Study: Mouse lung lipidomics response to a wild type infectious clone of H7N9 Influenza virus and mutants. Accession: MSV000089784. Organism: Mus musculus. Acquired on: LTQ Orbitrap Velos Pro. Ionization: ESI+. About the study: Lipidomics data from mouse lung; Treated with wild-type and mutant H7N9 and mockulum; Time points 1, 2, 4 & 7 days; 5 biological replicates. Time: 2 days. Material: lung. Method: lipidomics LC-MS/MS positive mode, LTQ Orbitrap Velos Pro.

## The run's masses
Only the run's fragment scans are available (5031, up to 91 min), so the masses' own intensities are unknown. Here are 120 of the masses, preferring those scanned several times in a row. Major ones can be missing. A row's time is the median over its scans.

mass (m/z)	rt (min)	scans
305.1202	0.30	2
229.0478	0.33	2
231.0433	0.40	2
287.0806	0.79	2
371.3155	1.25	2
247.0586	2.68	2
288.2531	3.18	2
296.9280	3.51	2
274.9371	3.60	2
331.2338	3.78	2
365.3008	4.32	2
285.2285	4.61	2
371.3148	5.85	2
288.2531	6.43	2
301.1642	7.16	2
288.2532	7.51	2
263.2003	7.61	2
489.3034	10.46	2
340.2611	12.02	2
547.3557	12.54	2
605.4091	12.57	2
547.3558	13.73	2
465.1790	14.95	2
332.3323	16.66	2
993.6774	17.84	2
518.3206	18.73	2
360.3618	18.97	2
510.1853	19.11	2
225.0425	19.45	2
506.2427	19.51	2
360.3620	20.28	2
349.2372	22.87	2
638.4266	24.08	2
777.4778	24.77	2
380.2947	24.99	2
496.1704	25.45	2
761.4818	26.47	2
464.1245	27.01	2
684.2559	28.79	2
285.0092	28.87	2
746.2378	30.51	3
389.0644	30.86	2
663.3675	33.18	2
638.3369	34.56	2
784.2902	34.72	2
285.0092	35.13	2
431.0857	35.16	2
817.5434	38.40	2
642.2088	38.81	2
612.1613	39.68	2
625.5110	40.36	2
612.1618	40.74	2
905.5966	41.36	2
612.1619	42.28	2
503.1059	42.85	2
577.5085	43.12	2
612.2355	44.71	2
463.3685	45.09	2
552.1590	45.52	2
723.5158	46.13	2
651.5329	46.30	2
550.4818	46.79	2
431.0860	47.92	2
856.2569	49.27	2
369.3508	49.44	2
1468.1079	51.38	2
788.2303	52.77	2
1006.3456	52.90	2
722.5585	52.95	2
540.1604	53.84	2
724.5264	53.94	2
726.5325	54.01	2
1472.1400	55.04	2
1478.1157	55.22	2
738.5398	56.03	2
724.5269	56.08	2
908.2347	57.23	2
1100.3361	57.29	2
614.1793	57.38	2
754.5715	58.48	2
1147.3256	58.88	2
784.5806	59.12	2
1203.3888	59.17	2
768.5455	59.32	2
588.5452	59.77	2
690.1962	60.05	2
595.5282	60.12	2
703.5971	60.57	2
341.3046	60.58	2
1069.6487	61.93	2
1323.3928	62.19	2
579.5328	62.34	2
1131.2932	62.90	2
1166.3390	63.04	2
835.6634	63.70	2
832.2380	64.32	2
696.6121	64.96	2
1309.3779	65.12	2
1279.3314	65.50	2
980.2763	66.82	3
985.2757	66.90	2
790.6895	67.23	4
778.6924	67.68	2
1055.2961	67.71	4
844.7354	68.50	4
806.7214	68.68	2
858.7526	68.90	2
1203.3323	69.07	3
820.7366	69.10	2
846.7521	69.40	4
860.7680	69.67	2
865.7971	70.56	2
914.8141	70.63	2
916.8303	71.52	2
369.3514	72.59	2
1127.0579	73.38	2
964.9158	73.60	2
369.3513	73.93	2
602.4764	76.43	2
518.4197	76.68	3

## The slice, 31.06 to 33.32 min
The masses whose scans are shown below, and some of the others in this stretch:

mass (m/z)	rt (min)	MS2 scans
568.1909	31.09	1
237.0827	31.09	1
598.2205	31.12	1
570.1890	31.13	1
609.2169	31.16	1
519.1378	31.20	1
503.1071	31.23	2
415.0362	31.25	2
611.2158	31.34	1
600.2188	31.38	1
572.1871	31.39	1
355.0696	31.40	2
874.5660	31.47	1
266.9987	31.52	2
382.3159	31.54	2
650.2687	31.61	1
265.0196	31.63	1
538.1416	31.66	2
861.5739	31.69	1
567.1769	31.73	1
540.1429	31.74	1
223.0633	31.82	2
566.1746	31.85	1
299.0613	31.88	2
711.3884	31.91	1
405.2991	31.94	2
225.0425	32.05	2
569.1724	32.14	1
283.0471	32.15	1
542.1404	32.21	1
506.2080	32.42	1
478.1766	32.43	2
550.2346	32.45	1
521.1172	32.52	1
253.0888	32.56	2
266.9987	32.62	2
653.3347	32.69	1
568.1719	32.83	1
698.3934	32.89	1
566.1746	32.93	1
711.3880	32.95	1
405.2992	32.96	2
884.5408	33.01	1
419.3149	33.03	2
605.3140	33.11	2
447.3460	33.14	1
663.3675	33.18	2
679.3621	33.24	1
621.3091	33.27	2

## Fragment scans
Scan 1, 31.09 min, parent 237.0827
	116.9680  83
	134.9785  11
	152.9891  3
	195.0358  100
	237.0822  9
Likely inorganic or metal-containing ion.

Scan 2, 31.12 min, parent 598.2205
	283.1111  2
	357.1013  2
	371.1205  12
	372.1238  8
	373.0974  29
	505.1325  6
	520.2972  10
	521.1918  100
Ranked ion formulas (unconfirmed): C30H36N3O8S+ 0.15.

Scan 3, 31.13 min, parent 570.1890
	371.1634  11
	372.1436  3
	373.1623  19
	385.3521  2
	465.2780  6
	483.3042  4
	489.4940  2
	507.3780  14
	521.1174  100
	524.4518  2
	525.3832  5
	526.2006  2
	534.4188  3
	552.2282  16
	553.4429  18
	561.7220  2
Best ion formula, uncertain: C28H32N3O8S+. Much of the strong signal is not assigned to this ion.

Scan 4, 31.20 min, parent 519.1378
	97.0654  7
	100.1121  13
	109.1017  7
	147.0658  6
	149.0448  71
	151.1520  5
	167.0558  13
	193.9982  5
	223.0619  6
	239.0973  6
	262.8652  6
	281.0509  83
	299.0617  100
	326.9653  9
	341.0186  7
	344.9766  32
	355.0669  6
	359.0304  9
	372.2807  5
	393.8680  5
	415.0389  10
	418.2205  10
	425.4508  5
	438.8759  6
By mass alone: 109.1017 C8H13+, 100.1121 C6H14N+, 97.0654 C6H9O+.

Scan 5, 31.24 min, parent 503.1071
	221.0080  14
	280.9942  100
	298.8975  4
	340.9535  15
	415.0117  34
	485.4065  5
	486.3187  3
Likely siloxane background ion. A better scan would help confirm this.

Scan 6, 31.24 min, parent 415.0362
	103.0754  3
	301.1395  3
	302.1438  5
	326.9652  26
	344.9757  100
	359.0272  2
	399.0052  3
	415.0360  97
Likely inorganic or metal-containing ion.

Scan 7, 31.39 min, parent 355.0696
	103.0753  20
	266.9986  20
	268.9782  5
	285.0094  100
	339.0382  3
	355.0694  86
Likely siloxane background ion.

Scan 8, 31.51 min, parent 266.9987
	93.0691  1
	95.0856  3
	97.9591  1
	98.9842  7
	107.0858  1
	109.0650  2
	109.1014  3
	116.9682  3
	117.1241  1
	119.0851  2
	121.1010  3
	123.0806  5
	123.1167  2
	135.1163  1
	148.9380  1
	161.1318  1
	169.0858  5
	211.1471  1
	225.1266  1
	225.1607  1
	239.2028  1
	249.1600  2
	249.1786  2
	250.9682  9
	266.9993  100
Not annotated.

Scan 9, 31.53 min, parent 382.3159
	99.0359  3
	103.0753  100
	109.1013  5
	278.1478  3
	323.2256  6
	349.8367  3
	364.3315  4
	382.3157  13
By mass alone: 103.0753 C5H11O2+.

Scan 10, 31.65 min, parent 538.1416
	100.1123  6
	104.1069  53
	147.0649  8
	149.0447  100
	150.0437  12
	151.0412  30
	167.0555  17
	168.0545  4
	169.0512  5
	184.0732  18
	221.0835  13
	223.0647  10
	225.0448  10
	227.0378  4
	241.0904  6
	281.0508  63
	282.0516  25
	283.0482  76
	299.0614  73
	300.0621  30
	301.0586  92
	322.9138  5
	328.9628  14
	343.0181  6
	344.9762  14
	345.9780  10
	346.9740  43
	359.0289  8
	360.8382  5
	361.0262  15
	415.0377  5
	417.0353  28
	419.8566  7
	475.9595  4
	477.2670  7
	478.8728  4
By mass alone: 104.1069 C5H14NO+, 100.1123 C6H14N+.

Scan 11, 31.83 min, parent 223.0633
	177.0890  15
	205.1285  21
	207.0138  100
Likely siloxane background ion. A better scan would help confirm this.

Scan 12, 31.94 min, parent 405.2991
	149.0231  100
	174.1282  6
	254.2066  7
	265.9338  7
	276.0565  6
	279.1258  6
Ranked ion formulas (unconfirmed): C25H41O4+ 0.25. By mass alone: 174.1282 C12H16N+.

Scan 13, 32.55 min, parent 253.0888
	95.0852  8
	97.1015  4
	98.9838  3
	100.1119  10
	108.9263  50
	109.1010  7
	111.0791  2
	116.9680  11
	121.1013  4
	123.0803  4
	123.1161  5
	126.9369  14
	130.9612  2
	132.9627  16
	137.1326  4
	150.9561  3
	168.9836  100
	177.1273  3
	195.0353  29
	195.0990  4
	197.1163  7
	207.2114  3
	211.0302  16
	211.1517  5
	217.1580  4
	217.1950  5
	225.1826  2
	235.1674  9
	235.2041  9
By mass alone: 123.1161 C9H15+, 109.1010 C8H13+, 95.0852 C7H11+.

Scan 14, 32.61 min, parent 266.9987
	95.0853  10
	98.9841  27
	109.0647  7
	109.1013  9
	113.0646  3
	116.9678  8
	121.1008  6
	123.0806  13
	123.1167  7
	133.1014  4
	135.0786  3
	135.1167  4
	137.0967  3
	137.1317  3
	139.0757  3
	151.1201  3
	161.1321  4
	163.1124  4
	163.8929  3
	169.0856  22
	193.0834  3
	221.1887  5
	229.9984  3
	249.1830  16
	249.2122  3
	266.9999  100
No confident match or formula.

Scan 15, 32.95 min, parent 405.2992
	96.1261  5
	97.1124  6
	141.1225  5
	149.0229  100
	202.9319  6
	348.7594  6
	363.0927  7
Best ion formula, uncertain: C25H41O4+.
Peak assignments: 149.0229: C8H5O3+
Ranked candidates for C25H40O4 [M+H]+: 2-(3,14-dimethylpentadecan-4-yloxycarbonyl)benzoic acid, CCC(C)C(CCCCCCCCCC(C)C)OC(=O)c1ccccc1C(=O)O, p=0.11; 2-(5-ethyl-13-methyltetradecan-7-yl)oxycarbonylbenzoic acid, CCCCC(CC)CC(CCCCCC(C)C)OC(=O)c1ccccc1C(=O)O, p=0.06; 2-(3-methylhexadecan-4-yloxycarbonyl)benzoic acid, CCCCCCCCCCCCC(OC(=O)c1ccccc1C(=O)O)C(C)CC, p=0.04; 2-(5-ethyl-13-methyltetradecan-6-yl)oxycarbonylbenzoic acid, CCCCC(CC)C(CCCCCCC(C)C)OC(=O)c1ccccc1C(=O)O, p=0.03; other, p=0.76

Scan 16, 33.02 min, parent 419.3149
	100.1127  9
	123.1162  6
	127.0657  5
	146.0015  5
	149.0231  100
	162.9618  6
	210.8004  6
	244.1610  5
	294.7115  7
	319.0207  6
Ion C26H43O4+, likely [M+H]+ of C26H42O4; structure open. Class: Benzene and substituted derivatives.
Peak assignments: 123.1162: C9H15+; 149.0231: C8H5O3+
Ranked candidates for C26H42O4 [M+H]+: Diisononyl phthalate, CC(C)CCCCCCOC(=O)c1ccccc1C(=O)OCCCCCCC(C)C, p=0.22; Octyl decyl phthalate, CCCCCCCCCCOC(=O)c1ccccc1C(=O)OCCCCCCCC, p=0.05; 2-O-(5-methylhexyl) 1-O-undecyl benzene-1,2-dicarboxylate, CCCCCCCCCCCOC(=O)c1ccccc1C(=O)OCCCCC(C)C, p=0.04; 1-O-dodecyl 2-O-(4-methylpentyl) benzene-1,2-dicarboxylate, CCCCCCCCCCCCOC(=O)c1ccccc1C(=O)OCCCC(C)C, p=0.03; Dinonyl phthalate, CCCCCCCCCOC(=O)c1ccccc1C(=O)OCCCCCCCCC, p=0.03; other, p=0.63

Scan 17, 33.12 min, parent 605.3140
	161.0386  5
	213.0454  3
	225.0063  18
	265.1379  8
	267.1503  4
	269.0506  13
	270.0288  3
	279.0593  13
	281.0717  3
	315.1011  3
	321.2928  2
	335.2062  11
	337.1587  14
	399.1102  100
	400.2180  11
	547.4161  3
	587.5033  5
Ion C33H51O6P2+, likely [M+H]+ of C33H50O6P2; structure open. A better scan would help confirm this.
Peak assignments: 399.1102: C18H25O6P2+

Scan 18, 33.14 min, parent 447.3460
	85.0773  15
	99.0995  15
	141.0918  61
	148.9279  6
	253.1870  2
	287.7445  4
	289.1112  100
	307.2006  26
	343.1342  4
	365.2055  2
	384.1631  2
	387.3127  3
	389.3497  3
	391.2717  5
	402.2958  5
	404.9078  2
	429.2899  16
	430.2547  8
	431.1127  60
Best ion formula, uncertain: C28H47O4+. Much of the strong signal is not assigned to this ion.

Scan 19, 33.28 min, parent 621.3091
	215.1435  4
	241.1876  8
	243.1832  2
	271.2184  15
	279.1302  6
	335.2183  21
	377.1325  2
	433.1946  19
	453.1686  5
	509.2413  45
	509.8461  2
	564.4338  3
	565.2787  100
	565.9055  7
The ion is C33H51O7P2+. A better scan would help confirm this.

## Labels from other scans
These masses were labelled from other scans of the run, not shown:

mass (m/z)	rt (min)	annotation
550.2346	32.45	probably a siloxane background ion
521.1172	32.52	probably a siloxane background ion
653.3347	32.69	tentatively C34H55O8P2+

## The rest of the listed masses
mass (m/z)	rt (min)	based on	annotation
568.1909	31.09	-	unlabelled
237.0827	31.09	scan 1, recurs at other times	probably an inorganic or metal-containing ion (perhaps background, or a peak's tail)
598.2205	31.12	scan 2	unlabelled
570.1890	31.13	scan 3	tentatively C28H32N3O8S+ (the spectrum may be mixed)
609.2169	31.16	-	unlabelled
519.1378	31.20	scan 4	unlabelled
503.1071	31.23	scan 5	probably a siloxane background ion
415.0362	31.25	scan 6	probably an inorganic or metal-containing ion
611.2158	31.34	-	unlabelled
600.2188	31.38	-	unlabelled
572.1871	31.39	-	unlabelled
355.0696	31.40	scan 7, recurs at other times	probably a siloxane background ion (perhaps background, or a peak's tail)
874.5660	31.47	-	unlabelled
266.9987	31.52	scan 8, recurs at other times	unlabelled (perhaps background, or a peak's tail)
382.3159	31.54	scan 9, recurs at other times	unlabelled (perhaps background, or a peak's tail)
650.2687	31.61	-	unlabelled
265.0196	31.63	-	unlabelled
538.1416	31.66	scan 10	unlabelled
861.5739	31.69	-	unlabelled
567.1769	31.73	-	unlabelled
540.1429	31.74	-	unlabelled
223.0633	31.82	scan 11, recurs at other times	probably a siloxane background ion (perhaps background, or a peak's tail)
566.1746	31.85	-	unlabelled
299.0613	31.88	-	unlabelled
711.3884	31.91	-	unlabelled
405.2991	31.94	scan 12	unlabelled
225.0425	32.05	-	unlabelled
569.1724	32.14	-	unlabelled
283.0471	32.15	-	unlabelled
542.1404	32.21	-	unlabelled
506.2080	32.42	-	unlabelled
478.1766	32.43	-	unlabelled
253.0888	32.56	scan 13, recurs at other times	unlabelled (perhaps background, or a peak's tail)
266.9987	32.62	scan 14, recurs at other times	unlabelled (perhaps background, or a peak's tail)
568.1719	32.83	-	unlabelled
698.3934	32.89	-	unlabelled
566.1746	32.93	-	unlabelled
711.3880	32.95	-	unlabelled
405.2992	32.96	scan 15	tentatively C25H41O4+
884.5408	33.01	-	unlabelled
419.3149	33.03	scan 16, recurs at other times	probably C26H42O4 [M+H]+ (perhaps background, or a peak's tail)
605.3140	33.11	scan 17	probably C33H50O6P2 [M+H]+
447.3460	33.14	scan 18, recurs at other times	tentatively C28H47O4+ (the spectrum may be mixed) (perhaps background, or a peak's tail)
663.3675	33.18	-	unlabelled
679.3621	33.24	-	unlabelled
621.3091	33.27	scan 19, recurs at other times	probably C33H51O7P2+ (perhaps background, or a peak's tail)